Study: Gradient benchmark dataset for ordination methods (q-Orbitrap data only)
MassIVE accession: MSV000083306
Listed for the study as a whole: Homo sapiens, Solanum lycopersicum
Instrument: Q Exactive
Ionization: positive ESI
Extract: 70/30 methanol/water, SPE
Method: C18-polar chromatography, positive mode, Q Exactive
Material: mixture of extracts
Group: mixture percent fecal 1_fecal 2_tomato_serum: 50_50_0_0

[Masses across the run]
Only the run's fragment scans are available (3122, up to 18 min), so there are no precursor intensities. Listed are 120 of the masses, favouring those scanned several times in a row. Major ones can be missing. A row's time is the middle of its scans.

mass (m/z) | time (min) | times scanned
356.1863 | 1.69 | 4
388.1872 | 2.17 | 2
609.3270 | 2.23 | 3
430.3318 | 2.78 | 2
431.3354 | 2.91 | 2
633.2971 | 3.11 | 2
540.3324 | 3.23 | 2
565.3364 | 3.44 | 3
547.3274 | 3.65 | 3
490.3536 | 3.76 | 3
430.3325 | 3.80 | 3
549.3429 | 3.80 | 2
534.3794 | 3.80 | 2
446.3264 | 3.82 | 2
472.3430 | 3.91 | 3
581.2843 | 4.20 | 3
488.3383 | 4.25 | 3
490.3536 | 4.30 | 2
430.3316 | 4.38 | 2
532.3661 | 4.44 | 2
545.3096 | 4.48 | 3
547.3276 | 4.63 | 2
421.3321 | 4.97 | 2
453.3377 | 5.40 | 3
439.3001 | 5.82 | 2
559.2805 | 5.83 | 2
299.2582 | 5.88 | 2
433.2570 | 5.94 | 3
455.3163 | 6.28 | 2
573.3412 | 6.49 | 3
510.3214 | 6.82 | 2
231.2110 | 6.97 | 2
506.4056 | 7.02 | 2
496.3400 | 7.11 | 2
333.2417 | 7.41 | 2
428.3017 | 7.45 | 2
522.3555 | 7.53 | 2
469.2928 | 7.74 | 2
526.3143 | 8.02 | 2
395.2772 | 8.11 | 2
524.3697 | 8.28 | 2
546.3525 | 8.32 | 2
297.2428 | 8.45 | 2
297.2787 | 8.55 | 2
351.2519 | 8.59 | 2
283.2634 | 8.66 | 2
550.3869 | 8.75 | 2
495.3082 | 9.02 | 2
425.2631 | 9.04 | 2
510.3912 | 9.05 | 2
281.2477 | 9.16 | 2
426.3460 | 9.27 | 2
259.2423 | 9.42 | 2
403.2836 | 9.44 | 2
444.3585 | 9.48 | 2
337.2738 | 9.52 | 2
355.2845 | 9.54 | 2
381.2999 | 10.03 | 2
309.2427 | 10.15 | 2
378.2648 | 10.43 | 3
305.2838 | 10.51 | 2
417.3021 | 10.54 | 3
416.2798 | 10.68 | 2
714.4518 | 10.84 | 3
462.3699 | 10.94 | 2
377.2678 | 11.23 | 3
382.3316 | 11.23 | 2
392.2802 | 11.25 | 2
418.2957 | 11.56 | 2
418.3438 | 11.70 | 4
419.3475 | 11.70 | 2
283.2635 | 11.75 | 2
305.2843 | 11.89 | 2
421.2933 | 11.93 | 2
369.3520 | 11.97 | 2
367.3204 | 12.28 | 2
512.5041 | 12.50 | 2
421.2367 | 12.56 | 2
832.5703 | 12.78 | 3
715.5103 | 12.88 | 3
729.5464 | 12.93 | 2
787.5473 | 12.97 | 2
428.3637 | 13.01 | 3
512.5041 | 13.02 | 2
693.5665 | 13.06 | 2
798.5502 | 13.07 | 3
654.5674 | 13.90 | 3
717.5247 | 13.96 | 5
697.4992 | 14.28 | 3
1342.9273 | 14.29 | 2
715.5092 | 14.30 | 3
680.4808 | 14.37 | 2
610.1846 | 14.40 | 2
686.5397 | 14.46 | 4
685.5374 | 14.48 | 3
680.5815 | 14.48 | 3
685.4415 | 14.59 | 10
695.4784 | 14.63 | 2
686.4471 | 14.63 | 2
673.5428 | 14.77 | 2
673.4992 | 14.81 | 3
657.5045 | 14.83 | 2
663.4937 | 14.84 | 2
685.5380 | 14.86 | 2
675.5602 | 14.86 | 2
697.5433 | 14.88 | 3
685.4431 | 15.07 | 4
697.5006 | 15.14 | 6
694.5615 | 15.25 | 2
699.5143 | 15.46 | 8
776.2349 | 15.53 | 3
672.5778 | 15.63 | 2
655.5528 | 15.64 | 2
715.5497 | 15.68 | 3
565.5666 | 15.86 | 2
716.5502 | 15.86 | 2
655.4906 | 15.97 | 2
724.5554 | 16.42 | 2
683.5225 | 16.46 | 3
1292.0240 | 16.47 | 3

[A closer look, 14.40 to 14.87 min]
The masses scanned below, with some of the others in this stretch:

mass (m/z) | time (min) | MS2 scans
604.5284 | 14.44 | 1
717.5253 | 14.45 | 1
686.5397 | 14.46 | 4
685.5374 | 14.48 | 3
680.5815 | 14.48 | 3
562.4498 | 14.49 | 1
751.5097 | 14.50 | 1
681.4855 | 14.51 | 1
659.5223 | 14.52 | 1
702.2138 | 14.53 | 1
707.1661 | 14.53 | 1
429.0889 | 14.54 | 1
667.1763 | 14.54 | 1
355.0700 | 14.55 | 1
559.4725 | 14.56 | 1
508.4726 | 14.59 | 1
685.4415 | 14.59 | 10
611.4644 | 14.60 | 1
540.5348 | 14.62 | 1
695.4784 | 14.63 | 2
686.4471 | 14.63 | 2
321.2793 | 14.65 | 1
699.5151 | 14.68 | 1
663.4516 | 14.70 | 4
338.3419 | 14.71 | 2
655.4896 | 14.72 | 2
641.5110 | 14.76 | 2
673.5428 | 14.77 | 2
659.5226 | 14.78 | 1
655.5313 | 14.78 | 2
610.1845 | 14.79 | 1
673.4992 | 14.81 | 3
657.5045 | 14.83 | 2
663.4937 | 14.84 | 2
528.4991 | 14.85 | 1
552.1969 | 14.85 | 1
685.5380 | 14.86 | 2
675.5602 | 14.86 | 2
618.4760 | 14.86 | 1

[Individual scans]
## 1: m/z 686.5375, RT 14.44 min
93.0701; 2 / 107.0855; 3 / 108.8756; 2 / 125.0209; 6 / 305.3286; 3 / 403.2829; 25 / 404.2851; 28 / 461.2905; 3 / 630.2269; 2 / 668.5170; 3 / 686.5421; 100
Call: Low-mass fragments fit 107.0855 C8H11+, 93.0701 C7H9+. No formula scored well. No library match.

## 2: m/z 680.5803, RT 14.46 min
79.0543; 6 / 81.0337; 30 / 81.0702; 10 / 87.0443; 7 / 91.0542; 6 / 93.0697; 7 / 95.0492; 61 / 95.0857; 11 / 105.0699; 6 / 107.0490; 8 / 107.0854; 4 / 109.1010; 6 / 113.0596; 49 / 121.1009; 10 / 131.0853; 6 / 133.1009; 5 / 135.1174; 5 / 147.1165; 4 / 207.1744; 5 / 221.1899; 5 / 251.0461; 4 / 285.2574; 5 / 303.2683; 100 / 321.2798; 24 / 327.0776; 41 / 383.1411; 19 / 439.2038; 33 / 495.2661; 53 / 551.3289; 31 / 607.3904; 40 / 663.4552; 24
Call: Low-mass fragments fit 113.0596 C6H9O2+, 95.0857 C7H11+, 95.0492 C6H7O+, 81.0702 C6H9+, 81.0337 C5H5O+. No formula scored well. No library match.

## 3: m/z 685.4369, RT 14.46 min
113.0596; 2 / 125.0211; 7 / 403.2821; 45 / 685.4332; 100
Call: Best ion formula, uncertain: C42H63NaO4P+. This ion alone may not settle the call.

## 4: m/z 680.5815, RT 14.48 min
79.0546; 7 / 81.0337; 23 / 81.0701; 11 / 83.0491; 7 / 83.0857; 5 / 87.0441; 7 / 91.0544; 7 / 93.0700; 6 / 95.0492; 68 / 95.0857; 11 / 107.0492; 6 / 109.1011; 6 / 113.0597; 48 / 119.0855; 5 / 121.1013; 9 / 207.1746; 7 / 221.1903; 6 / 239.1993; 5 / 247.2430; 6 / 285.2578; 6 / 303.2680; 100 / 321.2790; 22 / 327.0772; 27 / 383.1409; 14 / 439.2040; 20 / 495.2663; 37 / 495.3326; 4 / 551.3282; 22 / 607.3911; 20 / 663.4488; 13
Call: Low-mass fragments fit 113.0597 C6H9O2+, 95.0857 C7H11+, 95.0492 C6H7O+, 81.0701 C6H9+, 81.0337 C5H5O+. Candidate ion formulas, none certain: C41H78NO6+, score 0.09. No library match.

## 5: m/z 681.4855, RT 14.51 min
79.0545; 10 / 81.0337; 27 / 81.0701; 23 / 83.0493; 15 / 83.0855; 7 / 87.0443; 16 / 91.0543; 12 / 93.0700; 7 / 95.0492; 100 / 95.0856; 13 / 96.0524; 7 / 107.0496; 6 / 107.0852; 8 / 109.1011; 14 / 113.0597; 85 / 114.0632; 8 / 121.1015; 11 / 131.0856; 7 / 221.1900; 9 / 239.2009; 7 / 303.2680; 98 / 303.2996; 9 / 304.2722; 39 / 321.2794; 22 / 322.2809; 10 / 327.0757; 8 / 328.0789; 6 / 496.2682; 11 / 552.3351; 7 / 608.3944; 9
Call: Tentatively Tris(2,4-di-tert-butylphenyl)phosphate, CC(C)(C)c1ccc(OP(=O)(Oc2ccc(C(C)(C)C)cc2C(C)(C)C)Oc2ccc(C(C)(C)C)cc2C(C)(C)C)c(C(C)(C)C)c1 or a related isomer (C42H63O4P, [M+NH4]+). The selected precursor is its M+1 isotope peak.

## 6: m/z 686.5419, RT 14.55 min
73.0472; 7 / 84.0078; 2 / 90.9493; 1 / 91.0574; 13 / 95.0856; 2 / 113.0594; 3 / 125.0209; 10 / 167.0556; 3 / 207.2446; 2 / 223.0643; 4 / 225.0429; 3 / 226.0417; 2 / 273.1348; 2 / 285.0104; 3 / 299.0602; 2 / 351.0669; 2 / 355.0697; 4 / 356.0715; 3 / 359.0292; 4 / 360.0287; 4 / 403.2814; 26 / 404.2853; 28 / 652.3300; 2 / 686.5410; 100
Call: Low-mass fragments fit 113.0594 C6H9O2+, 95.0856 C7H11+, 84.0078 C3H2NO2+. No formula scored well. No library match.

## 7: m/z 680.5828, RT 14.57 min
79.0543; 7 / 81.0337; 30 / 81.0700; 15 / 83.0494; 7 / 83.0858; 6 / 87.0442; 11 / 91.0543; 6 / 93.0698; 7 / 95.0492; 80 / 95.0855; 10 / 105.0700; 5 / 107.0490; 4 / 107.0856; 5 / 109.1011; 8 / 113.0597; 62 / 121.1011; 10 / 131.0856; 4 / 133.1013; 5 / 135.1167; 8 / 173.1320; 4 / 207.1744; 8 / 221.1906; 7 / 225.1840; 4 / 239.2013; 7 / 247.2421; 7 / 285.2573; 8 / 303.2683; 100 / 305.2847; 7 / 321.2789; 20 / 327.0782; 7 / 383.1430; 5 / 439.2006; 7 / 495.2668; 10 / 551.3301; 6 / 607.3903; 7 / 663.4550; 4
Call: Low-mass fragments fit 113.0597 C6H9O2+, 95.0492 C6H7O+, 87.0442 C4H7O2+, 81.0700 C6H9+, 81.0337 C5H5O+. Candidate ion formulas, none certain: C41H78NO6+, score 0.86. The first would be C41H74O6 as [M+NH4]+. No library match.

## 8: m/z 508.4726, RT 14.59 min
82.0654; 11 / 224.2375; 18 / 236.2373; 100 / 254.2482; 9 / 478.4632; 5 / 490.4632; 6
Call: Ion C32H62NO3+, likely [M+H]+ of C32H61NO3; structure open.

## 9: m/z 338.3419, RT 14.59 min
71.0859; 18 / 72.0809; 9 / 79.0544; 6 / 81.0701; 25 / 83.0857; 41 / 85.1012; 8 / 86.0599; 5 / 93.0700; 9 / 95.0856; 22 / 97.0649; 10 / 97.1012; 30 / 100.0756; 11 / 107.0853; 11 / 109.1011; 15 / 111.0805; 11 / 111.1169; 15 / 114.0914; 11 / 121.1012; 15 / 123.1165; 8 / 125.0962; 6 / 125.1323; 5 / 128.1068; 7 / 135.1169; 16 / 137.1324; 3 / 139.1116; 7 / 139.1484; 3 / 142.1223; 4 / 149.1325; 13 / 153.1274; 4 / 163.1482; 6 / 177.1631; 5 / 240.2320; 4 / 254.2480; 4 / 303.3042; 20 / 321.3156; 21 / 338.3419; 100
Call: Neutral losses: NH3 to 321.3156, H2O + NH3 to 303.3042. Ion C22H44NO+, likely [M+H]+ of C22H43NO; structure open. Class: Fatty Acyls.

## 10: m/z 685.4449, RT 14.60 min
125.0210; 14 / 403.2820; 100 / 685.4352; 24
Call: Candidate ion formulas, none certain: C42H62NaO6+, score 0.13. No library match.

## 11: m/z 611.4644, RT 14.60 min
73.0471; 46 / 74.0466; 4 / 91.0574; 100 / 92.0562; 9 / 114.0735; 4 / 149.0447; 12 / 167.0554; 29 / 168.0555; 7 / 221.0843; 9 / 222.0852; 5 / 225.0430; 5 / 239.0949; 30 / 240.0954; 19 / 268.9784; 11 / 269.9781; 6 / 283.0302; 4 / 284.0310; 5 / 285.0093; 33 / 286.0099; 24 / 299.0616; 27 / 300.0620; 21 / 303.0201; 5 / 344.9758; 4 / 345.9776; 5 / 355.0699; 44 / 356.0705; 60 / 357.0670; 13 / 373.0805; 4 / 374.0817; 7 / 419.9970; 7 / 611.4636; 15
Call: The ion is C37H64NaO5+. This ion alone may not settle the call. Some main peaks are unassigned, so the spectrum may be mixed.

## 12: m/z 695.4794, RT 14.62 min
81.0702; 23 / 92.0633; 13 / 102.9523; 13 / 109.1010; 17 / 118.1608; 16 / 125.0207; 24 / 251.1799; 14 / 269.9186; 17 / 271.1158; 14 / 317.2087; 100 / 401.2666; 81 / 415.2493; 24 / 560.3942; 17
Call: Low-mass fragments fit 109.1010 C8H13+, 81.0702 C6H9+. No formula scored well. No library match.

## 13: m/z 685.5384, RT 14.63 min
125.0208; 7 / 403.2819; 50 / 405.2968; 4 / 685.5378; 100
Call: Candidate ion formulas, none certain: C41H74NaO6+, score 0.26. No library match.

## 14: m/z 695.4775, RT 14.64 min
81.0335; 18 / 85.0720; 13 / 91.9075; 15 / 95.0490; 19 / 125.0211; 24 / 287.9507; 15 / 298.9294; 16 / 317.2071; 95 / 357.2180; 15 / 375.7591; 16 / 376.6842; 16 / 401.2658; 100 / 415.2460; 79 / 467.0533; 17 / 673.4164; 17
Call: Low-mass fragments fit 95.0490 C6H7O+, 81.0335 C5H5O+. No formula scored well. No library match.

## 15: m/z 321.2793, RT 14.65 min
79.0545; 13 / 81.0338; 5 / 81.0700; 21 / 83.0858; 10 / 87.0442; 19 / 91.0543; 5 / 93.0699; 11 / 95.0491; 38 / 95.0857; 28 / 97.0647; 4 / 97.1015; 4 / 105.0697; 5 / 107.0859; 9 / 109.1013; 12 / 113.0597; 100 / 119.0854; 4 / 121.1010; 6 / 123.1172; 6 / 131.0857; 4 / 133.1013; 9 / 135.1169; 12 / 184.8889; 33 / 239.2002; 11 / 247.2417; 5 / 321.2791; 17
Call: Ion C21H37O2+, likely [M+H]+ of C21H36O2; structure open.

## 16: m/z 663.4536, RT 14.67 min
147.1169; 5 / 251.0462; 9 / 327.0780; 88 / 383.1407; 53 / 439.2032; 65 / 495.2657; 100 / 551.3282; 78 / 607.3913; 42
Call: Neutral losses: C4H8 to 607.3913. Low-mass fragments fit 147.1169 C11H15+. Candidate ion formulas, none certain: C42H64O4P+, score 0.62. The first would be C42H63O4P as [M+H]+. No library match.

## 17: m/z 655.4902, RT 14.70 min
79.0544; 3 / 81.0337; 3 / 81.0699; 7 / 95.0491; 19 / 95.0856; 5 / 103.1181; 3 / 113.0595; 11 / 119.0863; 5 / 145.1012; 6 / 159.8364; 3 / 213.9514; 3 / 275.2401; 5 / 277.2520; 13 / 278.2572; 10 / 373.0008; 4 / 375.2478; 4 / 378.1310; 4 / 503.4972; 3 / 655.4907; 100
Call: Low-mass fragments fit 145.1012 C11H13+, 113.0595 C6H9O2+, 95.0856 C7H11+, 95.0491 C6H7O+, 81.0699 C6H9+. No formula scored well. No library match.

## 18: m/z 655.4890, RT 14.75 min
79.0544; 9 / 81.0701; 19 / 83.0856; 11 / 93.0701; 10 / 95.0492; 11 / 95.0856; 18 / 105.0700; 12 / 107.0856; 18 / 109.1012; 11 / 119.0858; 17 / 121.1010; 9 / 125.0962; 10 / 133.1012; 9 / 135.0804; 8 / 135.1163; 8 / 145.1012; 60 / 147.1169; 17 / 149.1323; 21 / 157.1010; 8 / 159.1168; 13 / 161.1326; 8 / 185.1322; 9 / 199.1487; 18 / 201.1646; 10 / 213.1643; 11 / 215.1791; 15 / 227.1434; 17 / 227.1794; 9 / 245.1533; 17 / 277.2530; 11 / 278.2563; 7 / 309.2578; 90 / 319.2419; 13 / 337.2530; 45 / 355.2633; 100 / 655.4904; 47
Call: Low-mass fragments fit 149.1323 C11H17+, 145.1012 C11H13+, 107.0856 C8H11+, 95.0856 C7H11+, 81.0701 C6H9+. Candidate ion formulas, none certain: C36H67N2O8+, score 0.20. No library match.

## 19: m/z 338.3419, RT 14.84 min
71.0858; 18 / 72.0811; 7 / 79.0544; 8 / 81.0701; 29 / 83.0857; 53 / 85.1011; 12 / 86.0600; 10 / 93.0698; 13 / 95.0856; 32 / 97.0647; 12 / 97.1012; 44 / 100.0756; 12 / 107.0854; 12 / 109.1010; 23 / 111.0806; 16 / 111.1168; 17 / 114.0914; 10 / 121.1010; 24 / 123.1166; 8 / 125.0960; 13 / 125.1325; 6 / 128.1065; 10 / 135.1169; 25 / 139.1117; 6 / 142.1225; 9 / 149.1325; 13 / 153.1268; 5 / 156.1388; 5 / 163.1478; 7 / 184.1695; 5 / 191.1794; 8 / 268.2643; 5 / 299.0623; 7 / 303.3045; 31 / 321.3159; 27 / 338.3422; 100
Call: Neutral losses: NH3 to 321.3159, H2O + NH3 to 303.3045. Ion C22H44NO+, likely [M+H]+ of C22H43NO; structure open. Class: Fatty Acyls.

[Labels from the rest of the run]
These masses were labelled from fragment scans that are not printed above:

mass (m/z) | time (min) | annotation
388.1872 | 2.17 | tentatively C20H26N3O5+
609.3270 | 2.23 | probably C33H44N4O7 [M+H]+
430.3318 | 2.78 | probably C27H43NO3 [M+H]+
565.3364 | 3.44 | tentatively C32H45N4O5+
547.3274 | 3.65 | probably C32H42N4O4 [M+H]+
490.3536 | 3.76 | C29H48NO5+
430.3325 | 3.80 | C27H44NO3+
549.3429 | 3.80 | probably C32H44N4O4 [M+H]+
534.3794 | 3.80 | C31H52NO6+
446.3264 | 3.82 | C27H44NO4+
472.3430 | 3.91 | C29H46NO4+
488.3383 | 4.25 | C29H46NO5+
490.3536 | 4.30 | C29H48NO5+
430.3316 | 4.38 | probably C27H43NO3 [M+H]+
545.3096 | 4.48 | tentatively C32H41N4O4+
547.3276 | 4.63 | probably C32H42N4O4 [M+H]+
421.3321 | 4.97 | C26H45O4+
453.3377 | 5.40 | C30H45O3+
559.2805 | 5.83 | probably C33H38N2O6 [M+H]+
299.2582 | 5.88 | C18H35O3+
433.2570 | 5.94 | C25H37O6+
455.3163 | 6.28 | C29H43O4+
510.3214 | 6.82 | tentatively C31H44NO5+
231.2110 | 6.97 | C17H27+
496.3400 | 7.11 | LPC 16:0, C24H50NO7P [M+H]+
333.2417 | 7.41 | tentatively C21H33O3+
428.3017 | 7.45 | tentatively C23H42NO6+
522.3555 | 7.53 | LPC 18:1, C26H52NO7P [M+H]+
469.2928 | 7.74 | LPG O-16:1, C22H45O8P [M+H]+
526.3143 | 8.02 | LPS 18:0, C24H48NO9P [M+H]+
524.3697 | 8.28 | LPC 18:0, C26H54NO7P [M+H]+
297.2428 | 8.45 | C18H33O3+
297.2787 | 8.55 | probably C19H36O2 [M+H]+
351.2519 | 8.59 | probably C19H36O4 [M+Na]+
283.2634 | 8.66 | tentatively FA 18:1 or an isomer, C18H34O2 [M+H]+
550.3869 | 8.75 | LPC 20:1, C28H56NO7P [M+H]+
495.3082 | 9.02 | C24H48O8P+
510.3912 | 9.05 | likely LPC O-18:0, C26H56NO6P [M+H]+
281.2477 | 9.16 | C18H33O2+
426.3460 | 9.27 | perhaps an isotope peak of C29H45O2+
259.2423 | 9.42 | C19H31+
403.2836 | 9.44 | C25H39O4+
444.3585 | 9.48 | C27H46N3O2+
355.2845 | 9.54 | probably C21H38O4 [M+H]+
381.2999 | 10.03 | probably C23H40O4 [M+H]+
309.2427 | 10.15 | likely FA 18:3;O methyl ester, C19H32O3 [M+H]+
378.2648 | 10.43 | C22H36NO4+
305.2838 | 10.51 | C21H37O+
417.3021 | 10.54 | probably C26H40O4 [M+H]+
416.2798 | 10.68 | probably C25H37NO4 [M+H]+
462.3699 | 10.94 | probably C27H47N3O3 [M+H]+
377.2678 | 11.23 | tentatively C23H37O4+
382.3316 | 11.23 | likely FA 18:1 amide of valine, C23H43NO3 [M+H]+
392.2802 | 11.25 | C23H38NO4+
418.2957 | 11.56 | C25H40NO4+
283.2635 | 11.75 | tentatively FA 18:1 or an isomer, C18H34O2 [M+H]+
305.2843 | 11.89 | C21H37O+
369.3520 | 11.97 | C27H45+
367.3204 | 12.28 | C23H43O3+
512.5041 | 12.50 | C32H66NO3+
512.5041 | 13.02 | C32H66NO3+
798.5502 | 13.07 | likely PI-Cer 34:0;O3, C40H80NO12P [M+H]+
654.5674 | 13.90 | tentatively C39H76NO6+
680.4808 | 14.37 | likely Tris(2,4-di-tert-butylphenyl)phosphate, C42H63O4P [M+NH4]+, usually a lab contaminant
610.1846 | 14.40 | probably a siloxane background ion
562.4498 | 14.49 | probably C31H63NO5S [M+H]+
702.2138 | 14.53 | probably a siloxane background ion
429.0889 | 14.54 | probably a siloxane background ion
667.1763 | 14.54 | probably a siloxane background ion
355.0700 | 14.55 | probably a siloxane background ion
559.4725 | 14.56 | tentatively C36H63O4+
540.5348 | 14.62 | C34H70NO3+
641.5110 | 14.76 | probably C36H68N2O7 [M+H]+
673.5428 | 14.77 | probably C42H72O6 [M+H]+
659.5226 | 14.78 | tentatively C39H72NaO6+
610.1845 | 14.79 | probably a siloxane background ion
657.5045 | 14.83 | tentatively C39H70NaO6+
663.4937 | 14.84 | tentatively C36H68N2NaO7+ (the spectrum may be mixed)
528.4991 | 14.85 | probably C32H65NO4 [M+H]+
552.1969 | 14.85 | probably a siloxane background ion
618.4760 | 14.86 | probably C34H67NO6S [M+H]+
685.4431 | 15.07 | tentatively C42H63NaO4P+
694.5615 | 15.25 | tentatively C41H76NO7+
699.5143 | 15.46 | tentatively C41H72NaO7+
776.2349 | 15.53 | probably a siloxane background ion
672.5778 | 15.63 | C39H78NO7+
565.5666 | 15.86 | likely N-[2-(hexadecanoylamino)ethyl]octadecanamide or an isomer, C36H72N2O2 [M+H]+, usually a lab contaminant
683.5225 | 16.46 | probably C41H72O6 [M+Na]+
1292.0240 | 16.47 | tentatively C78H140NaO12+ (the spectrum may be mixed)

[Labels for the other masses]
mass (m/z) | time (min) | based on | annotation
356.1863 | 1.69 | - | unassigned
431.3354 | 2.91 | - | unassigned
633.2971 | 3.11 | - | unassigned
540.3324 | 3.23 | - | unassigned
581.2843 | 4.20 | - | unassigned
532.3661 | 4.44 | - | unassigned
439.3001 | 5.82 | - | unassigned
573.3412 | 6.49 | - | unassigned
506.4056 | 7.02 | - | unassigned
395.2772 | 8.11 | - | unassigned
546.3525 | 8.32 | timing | probably [M+Na]+ of the molecule that gives 524.3697 (LPC 18:0)
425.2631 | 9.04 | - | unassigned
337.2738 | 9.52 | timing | probably [M+H-H2O]+ of the molecule that gives 355.2845 (C21H38O4)
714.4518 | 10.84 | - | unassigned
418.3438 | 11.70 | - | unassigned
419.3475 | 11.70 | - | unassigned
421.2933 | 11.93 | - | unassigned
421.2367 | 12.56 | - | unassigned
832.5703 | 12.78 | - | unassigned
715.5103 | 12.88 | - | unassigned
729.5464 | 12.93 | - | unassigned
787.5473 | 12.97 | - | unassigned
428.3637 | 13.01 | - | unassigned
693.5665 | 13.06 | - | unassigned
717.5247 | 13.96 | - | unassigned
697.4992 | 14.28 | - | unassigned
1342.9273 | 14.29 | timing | probably [2M+NH4]+ of the molecule that gives 680.4808 (likely Tris(2,4-di-tert-butylphenyl)phosphate), usually a lab contaminant
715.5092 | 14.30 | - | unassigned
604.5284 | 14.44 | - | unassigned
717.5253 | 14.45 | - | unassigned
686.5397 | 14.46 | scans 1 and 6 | unassigned
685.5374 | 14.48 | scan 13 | unassigned
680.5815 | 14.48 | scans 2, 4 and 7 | unassigned
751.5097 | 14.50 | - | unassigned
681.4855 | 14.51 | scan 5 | perhaps an isotope peak of C42H67NO4P+
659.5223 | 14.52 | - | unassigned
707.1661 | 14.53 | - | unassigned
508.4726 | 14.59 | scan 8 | probably C32H61NO3 [M+H]+
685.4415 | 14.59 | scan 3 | tentatively C42H63NaO4P+
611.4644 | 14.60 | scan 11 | probably C37H64NaO5+ (the spectrum may be mixed)
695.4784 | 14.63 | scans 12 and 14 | unassigned
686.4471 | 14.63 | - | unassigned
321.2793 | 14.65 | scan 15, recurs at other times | probably C21H36O2 [M+H]+ (perhaps background, or a peak's tail)
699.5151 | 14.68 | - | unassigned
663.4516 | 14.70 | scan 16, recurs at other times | unassigned (perhaps background, or a peak's tail)
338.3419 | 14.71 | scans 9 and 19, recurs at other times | probably C22H43NO [M+H]+ (perhaps background, or a peak's tail)
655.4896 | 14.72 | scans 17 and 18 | unassigned
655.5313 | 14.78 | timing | probably [M+H-H2O]+ of the molecule that gives 673.5428 (C42H72O6)
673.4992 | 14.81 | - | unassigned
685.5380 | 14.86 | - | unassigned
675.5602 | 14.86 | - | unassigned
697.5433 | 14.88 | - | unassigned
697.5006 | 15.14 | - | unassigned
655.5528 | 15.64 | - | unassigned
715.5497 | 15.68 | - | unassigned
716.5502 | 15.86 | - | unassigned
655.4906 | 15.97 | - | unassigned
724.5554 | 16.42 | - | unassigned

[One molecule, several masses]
- At 8.28 min, 2 masses probably come from one molecule, LPC 18:0 (C26H54NO7P): 524.3697 [M+H]+ and 546.3525 [M+Na]+.
- At 9.54 min, 2 masses probably come from one molecule, C21H38O4: 355.2845 [M+H]+ and 337.2738 [M+H-H2O]+.
- At 14.37 min, 2 masses probably come from one molecule, likely Tris(2,4-di-tert-butylphenyl)phosphate (C42H63O4P), usually a lab contaminant: 680.4808 [M+NH4]+ and 1342.9273 [2M+NH4]+.
- At 14.77 min, 2 masses probably come from one molecule, C42H72O6: 673.5428 [M+H]+ and 655.5313 [M+H-H2O]+.